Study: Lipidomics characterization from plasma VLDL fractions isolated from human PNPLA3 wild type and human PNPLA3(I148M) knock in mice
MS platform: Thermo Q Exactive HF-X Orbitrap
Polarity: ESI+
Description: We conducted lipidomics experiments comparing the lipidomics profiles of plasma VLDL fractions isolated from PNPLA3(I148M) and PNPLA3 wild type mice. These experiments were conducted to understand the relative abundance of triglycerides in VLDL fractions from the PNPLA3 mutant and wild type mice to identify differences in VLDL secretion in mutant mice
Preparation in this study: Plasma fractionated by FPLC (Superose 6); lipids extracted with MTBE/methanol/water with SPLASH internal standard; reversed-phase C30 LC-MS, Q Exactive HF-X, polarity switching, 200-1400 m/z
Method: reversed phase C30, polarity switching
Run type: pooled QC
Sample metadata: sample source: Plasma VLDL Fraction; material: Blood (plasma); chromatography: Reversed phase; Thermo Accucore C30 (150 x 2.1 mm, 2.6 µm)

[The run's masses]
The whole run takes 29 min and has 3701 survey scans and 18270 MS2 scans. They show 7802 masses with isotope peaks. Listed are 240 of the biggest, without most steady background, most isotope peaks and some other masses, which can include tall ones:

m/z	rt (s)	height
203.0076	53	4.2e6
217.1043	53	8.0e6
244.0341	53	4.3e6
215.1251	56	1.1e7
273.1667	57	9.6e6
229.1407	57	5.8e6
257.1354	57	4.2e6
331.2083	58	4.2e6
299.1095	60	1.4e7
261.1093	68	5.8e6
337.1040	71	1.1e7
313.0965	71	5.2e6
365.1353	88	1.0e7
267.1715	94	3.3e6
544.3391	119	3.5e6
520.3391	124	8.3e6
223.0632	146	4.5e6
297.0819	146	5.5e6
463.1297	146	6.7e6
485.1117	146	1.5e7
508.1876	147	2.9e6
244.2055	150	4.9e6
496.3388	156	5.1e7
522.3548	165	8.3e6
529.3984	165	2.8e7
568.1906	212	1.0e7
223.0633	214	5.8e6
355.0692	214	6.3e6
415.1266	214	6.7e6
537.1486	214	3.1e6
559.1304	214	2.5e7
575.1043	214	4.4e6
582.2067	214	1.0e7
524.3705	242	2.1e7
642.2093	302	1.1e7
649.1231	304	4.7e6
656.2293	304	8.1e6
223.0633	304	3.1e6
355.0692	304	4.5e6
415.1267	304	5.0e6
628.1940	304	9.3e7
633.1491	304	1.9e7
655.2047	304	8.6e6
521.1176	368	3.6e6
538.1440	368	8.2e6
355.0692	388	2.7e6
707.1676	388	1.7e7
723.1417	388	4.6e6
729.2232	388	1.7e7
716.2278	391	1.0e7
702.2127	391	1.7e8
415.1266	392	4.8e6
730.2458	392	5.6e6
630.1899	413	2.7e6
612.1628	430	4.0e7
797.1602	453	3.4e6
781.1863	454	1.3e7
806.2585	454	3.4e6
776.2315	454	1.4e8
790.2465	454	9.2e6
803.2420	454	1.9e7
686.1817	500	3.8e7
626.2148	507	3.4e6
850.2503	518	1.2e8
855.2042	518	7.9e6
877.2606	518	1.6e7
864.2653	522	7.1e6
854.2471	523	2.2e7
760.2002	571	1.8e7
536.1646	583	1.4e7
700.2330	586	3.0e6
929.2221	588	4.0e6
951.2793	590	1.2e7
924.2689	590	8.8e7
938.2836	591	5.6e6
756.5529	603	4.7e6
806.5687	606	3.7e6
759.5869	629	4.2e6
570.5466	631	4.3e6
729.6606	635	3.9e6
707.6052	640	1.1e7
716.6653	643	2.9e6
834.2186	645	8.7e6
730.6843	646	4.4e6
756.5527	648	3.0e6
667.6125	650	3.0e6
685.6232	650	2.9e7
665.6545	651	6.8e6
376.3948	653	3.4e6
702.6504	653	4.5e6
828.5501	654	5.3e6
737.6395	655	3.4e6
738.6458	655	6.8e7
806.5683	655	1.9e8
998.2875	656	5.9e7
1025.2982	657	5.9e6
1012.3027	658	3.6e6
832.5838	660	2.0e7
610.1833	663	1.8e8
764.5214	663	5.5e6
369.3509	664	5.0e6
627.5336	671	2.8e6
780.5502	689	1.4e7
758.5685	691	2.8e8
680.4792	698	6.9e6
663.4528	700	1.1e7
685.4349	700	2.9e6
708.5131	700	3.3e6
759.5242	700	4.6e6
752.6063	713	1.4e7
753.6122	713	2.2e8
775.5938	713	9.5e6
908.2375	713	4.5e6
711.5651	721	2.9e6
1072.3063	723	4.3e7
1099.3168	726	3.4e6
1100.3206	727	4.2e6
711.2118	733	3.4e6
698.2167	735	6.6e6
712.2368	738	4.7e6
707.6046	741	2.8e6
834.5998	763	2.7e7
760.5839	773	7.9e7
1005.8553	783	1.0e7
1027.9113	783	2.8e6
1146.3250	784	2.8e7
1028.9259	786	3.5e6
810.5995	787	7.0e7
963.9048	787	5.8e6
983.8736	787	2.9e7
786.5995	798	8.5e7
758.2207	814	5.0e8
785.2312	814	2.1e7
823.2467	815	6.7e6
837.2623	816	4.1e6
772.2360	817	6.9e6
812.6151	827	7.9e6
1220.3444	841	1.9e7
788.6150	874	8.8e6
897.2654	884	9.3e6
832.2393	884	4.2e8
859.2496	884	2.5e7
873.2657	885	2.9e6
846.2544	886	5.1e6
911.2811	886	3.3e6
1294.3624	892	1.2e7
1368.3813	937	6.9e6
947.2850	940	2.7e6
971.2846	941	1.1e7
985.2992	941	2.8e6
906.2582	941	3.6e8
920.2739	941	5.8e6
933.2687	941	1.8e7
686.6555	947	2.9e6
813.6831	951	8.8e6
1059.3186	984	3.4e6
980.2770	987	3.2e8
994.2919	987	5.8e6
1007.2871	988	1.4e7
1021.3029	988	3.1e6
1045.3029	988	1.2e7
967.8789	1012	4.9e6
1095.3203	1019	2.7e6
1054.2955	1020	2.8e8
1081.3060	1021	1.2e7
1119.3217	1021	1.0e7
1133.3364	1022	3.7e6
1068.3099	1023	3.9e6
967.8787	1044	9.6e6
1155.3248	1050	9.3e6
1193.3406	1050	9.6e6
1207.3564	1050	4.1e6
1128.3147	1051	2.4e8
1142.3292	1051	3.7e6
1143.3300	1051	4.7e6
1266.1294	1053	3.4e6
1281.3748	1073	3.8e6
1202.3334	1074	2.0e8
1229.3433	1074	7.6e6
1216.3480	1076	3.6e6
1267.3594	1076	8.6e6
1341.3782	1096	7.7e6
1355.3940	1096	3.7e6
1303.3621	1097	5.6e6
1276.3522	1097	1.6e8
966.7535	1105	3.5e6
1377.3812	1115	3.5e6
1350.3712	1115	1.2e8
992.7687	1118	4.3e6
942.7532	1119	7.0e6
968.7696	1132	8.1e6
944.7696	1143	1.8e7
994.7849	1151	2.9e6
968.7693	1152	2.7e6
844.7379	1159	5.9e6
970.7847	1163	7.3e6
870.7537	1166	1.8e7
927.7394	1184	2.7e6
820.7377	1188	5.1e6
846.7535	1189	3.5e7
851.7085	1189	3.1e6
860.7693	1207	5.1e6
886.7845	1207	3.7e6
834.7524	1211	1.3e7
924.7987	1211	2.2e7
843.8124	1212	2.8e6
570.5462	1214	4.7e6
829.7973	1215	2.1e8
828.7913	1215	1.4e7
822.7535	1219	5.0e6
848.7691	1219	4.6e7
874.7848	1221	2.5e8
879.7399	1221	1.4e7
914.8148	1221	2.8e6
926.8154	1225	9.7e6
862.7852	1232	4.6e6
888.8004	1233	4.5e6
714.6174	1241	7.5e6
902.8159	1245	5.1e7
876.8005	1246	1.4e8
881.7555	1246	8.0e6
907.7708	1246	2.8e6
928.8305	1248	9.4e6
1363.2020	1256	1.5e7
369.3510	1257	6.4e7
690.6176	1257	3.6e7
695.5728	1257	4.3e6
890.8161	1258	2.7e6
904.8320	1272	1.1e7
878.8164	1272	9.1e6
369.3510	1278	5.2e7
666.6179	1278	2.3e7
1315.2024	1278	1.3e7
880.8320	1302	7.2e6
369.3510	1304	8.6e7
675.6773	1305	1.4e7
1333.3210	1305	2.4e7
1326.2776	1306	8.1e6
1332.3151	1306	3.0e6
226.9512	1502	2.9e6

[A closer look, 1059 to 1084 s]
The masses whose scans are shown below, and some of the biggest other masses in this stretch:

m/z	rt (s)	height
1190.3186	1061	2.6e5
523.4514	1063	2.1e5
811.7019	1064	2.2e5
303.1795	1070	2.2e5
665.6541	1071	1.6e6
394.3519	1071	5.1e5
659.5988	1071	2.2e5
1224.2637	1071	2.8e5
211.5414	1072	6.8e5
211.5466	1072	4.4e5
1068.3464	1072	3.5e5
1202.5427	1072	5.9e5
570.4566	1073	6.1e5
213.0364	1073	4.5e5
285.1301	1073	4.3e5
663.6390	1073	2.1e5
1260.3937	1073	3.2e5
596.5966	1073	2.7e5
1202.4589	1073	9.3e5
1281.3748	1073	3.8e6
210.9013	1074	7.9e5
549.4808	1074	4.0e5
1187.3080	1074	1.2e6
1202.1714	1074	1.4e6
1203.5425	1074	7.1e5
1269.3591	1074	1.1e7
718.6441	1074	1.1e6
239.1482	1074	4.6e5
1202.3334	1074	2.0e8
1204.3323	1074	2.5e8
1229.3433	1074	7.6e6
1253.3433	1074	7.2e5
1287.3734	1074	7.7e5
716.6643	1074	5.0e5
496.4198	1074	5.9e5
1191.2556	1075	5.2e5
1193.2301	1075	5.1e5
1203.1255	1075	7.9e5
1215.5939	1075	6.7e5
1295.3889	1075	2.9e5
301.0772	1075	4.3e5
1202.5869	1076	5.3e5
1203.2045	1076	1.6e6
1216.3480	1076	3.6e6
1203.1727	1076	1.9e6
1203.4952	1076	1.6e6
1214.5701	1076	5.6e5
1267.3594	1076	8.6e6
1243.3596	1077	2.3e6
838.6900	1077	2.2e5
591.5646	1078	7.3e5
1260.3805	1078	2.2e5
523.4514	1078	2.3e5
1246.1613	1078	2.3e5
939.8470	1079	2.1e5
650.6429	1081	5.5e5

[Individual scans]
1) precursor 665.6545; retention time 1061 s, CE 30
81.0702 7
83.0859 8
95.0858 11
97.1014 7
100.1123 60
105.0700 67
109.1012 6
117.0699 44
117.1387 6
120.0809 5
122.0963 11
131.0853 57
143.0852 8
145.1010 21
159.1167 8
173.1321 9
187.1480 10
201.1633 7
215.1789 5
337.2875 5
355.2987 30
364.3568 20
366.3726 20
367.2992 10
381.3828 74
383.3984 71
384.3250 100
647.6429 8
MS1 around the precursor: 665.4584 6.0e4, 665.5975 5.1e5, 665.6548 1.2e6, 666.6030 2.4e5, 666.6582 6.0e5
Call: C42H85N2O3+; most likely C42H84N2O3 as [M+H]+. No structure assigned.
Possible structures for C42H84N2O3 [M+H]+ (probability): 0.11 CCCCCCCCCCCCCCCCCC(=O)NCCCCCCNC(=O)CCCCCCCCCCC(O)CCCCCC (in silico) | 0.89 not listed
Peak formulas, by exact mass: 366.3726 = C24H48NO+ | 364.3568 = C24H46NO+ | 215.1789 = C16H23+ | 201.1633 = C15H21+ | 187.1480 = C14H19+ | 173.1321 = C13H17+ | 159.1167 = C12H15+ | 145.1010 = C11H13+ | 143.0852 = C11H11+ | 131.0853 = C10H11+ | 122.0963 = C8H12N+ | 120.0809 = C8H10N+ | 117.1387 = C6H17N2+ | 117.0699 = C9H9+ | 109.1012 = C8H13+ | 105.0700 = C8H9+ | 100.1123 = C6H14N+ | 97.1014 = C7H13+ | 95.0858 = C7H11+ | 83.0859 = C6H11+ | 81.0702 = C6H9+

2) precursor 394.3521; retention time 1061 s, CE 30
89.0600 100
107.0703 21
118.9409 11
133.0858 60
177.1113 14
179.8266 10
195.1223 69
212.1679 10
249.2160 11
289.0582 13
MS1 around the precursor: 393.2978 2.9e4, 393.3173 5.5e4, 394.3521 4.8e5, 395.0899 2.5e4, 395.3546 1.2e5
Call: C21H48NO5+; most likely C21H44O5 as [M+NH4]+. No structure assigned. Class: Organooxygen compounds.
Possible structures for C21H44O5 [M+NH4]+ (probability): 0.09 2-[2-[2-(2-tridecoxyethoxy)ethoxy]ethoxy]ethanol, CCCCCCCCCCCCCOCCOCCOCCOCCO | 0.06 2-[2-[2-(2-tridecan-7-yloxyethoxy)ethoxy]ethoxy]ethanol, CCCCCCC(CCCCCC)OCCOCCOCCOCCO | 0.04 CCCCCCCCCCCC(C)OCCOCCOCCOCCO (in silico) | 0.81 not listed
Peak formulas, by exact mass: 195.1223 = C8H19O5+ | 107.0703 = C4H11O3+

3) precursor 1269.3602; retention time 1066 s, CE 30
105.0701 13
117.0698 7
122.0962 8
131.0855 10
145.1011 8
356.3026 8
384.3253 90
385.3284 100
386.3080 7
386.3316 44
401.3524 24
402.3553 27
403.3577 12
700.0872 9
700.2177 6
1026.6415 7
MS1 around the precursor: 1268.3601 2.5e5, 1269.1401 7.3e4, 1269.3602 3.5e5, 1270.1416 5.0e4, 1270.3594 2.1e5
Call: Fragments with one fitting formula: 145.1011 C11H13+, 131.0855 C10H11+, 122.0962 C8H12N+, 117.0698 C9H9+, 105.0701 C8H9+.

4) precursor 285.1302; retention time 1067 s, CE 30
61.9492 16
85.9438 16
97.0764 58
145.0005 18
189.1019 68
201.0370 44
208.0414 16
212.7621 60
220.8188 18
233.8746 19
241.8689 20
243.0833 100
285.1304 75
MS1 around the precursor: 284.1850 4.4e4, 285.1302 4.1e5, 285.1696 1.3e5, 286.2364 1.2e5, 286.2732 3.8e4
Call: Losses from the precursor: C3H6 to 243.0833.

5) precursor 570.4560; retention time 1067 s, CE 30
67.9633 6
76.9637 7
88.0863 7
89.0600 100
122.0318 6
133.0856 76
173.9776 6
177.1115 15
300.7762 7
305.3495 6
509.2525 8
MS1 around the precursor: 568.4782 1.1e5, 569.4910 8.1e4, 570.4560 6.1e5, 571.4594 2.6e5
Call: C29H64NO9+; most likely C29H60O9 as [M+NH4]+. No structure assigned. Class: Organooxygen compounds.
Possible structures for C29H60O9 [M+NH4]+ (probability): 0.26 CCCCCCCCCCCC(C)OCCOCCOCCOCCOCCOCCOCCOCCO | 0.14 CCCCCCCCCCCCCOCCOCCOCCOCCOCCOCCOCCOCCO | 0.04 CCCCCCCCCCC(CC)OCCOCCOCCOCCOCCOCCOCCOCCO (in silico) | 0.03 CCCCCCC(CCCCCC)OCCOCCOCCOCCOCCOCCOCCOCCO (in silico) | 0.53 not listed
Peak formulas, by exact mass: 177.1115 = C8H17O4+ | 133.0856 = C6H13O3+ | 89.0600 = C4H9O2+

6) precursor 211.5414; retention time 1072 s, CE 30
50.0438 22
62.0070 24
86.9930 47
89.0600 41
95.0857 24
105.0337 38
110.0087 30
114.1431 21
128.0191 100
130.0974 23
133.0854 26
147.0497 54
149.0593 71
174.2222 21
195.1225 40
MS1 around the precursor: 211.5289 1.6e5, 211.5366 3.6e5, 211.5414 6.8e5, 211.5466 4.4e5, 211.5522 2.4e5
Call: No annotation. The spectrum may be mixed.

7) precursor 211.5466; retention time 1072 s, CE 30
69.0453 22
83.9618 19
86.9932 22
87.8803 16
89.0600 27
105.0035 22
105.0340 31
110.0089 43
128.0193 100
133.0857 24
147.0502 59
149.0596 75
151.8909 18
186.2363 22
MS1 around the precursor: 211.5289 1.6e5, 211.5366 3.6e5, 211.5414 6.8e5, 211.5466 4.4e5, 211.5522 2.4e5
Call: Unknown. The spectrum may be mixed.

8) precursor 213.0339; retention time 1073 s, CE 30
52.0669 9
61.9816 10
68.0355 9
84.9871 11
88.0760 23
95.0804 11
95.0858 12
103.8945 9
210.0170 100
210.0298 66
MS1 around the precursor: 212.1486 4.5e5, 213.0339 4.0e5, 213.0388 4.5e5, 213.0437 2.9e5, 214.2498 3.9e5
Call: No confident match or formula. The spectrum may be mixed.

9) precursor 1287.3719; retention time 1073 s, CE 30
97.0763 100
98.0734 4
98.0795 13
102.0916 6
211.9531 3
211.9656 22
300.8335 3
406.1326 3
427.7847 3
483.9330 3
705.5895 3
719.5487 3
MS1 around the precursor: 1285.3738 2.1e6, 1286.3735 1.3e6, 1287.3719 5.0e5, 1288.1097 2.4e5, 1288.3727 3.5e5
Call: Fragments with one fitting formula: 102.0916 C5H12NO+, 97.0763 C5H9N2+.

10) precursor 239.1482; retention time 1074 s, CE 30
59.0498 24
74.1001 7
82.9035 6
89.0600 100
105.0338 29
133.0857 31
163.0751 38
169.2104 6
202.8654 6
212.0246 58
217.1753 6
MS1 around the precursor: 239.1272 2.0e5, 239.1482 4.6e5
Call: [M+H]+ of C10H22O6; a weak lead is pentaethylene glycol, OCCOCCOCCOCCOCCO or something close to it. A better scan would help confirm this.
Possible structures for C10H22O6 [M+H]+ (probability): 0.43 pentaethylene glycol, OCCOCCOCCOCCOCCO | 0.57 not listed
Peak formulas, by exact mass: 133.0857 = C6H13O3+ | 105.0338 = C7H5O+ | 89.0600 = C4H9O2+ | 59.0498 = C3H7O+

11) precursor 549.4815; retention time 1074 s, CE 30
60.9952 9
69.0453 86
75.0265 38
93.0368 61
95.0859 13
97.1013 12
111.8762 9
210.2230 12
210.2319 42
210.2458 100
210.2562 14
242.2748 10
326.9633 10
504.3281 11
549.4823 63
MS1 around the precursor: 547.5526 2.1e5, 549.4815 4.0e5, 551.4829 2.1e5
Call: Fragments with one fitting formula: 97.1013 C7H13+, 95.0859 C7H11+, 69.0453 C3H5N2+.

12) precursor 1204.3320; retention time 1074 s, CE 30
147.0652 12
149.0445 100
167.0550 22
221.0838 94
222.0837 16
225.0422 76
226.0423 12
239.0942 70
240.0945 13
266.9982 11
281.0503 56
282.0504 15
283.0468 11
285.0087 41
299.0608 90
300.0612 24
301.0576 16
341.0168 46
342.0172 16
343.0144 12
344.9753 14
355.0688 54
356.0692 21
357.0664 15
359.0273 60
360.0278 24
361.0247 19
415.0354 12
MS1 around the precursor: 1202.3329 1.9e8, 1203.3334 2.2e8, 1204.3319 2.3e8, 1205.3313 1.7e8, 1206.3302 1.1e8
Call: Fragments with one fitting formula: 149.0445 C5H9O5+, 147.0652 C6H11O4+.

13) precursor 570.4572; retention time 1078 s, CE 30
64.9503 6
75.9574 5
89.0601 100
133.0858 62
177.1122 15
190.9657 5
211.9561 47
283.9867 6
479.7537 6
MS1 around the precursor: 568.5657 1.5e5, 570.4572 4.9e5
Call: C29H64NO9+; most likely C29H60O9 as [M+NH4]+. No structure assigned. Class: Organooxygen compounds.
Possible structures for C29H60O9 [M+NH4]+ (probability): 0.26 CCCCCCCCCCCC(C)OCCOCCOCCOCCOCCOCCOCCOCCO | 0.14 CCCCCCCCCCCCCOCCOCCOCCOCCOCCOCCOCCOCCO | 0.04 CCCCCCCCCCC(CC)OCCOCCOCCOCCOCCOCCOCCOCCO (in silico) | 0.03 CCCCCCC(CCCCCC)OCCOCCOCCOCCOCCOCCOCCOCCO (in silico) | 0.53 not listed
Peak formulas, by exact mass: 177.1122 = C8H17O4+ | 133.0858 = C6H13O3+ | 89.0601 = C4H9O2+

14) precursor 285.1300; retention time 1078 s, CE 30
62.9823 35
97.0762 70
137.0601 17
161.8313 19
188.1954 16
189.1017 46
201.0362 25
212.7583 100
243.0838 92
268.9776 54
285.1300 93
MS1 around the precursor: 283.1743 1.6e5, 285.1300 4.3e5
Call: Losses from the precursor: C3H6 to 243.0838.

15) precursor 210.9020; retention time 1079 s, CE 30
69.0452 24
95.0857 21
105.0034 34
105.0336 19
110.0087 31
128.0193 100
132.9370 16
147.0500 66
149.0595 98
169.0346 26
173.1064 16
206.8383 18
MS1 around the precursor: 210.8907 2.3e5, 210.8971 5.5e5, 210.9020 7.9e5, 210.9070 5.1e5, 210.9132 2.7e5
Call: No confident match or formula. The spectrum may be mixed.

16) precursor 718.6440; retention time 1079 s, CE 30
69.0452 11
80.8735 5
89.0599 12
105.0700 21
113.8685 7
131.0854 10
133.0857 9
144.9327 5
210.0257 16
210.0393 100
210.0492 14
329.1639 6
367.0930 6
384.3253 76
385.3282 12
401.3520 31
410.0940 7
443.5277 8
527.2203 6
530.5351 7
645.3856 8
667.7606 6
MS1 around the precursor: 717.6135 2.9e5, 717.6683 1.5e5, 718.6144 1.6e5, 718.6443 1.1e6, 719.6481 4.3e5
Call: Fragments with one fitting formula: 133.0857 C6H13O3+, 131.0854 C10H11+, 105.0700 C8H9+, 89.0599 C4H9O2+, 69.0452 C3H5N2+.

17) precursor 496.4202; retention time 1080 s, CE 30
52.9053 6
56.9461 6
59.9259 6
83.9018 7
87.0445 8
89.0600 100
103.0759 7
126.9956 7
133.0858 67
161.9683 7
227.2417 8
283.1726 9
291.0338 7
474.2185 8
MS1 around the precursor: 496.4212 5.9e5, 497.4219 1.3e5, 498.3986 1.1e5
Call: Best ion formula, uncertain: C26H58NO7+. The call may need more than this one scan.
Possible structures for C26H54O7 [M+NH4]+ (probability): 0.27 3,6,9,12,15,18-Hexaoxadotriacontan-1-ol, CCCCCCCCCCCCCCOCCOCCOCCOCCOCCOCCO | 0.73 not listed
Peak formulas, by exact mass: 103.0759 = C5H11O2+ | 87.0445 = C4H7O2+

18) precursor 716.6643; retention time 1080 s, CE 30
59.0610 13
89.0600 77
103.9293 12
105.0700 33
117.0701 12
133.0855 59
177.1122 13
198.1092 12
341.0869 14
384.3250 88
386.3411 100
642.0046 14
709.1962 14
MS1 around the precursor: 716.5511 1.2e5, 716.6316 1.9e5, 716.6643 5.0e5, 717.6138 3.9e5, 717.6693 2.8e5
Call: Fragments with one fitting formula: 117.0701 C9H9+, 105.0700 C8H9+, 89.0600 C4H9O2+.

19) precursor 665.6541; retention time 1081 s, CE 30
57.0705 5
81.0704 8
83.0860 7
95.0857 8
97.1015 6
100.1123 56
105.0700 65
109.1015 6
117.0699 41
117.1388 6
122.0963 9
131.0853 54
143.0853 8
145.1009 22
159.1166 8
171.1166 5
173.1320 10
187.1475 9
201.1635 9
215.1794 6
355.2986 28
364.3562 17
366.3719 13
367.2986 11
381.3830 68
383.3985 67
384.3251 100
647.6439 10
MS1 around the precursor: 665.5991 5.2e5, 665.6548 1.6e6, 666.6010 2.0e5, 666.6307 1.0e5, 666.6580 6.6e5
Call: C42H85N2O3+; most likely C42H84N2O3 as [M+H]+. No structure assigned.

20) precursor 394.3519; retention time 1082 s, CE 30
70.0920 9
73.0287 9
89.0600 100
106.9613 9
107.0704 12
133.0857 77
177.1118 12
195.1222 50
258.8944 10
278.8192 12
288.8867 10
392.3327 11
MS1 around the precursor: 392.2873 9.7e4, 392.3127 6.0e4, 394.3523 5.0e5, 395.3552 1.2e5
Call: C21H48NO5+; most likely C21H44O5 as [M+NH4]+. No structure assigned. Class: Organooxygen compounds.
Possible structures for C21H44O5 [M+NH4]+ (probability): 0.16 2-[2-[2-(2-tridecoxyethoxy)ethoxy]ethoxy]ethanol, CCCCCCCCCCCCCOCCOCCOCCOCCO | 0.03 CCCCCCCCCCCC(C)OCCOCCOCCOCCO (in silico) | 0.81 not listed
Peak formulas, by exact mass: 195.1222 = C8H19O5+ | 107.0704 = C4H11O3+ | 73.0287 = C3H5O2+

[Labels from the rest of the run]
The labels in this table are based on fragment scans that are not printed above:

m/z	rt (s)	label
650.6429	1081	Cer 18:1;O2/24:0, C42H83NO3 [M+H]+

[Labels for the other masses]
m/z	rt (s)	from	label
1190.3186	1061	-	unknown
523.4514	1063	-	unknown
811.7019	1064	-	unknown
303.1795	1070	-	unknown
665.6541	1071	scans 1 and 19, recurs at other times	probably C42H84N2O3 [M+H]+ (perhaps background, or a peak's tail)
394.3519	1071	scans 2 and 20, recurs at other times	probably C21H44O5 [M+NH4]+ (perhaps background, or a peak's tail)
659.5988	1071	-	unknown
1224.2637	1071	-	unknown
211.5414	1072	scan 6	unknown
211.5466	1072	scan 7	unknown
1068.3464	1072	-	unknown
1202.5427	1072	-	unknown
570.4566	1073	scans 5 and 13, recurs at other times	probably C29H60O9 [M+NH4]+ (perhaps background, or a peak's tail)
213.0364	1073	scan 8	unknown
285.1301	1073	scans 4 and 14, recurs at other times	unknown (perhaps background, or a peak's tail)
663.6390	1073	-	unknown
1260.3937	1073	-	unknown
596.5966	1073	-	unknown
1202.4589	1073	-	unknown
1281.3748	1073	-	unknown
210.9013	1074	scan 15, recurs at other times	unknown (perhaps background, or a peak's tail)
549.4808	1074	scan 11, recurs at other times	unknown (perhaps background, or a peak's tail)
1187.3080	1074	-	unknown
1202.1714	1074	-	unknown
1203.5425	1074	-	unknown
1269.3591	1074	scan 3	unknown
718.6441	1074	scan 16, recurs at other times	unknown (perhaps background, or a peak's tail)
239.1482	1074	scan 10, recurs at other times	tentatively pentaethylene glycol or an isomer, C10H22O6 [M+H]+, usually a lab contaminant (perhaps background, or a peak's tail)
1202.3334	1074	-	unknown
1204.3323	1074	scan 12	unknown
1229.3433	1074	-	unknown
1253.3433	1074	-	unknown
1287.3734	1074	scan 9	unknown
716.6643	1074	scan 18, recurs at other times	unknown (perhaps background, or a peak's tail)
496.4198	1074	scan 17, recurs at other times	tentatively C26H58NO7+ (perhaps background, or a peak's tail)
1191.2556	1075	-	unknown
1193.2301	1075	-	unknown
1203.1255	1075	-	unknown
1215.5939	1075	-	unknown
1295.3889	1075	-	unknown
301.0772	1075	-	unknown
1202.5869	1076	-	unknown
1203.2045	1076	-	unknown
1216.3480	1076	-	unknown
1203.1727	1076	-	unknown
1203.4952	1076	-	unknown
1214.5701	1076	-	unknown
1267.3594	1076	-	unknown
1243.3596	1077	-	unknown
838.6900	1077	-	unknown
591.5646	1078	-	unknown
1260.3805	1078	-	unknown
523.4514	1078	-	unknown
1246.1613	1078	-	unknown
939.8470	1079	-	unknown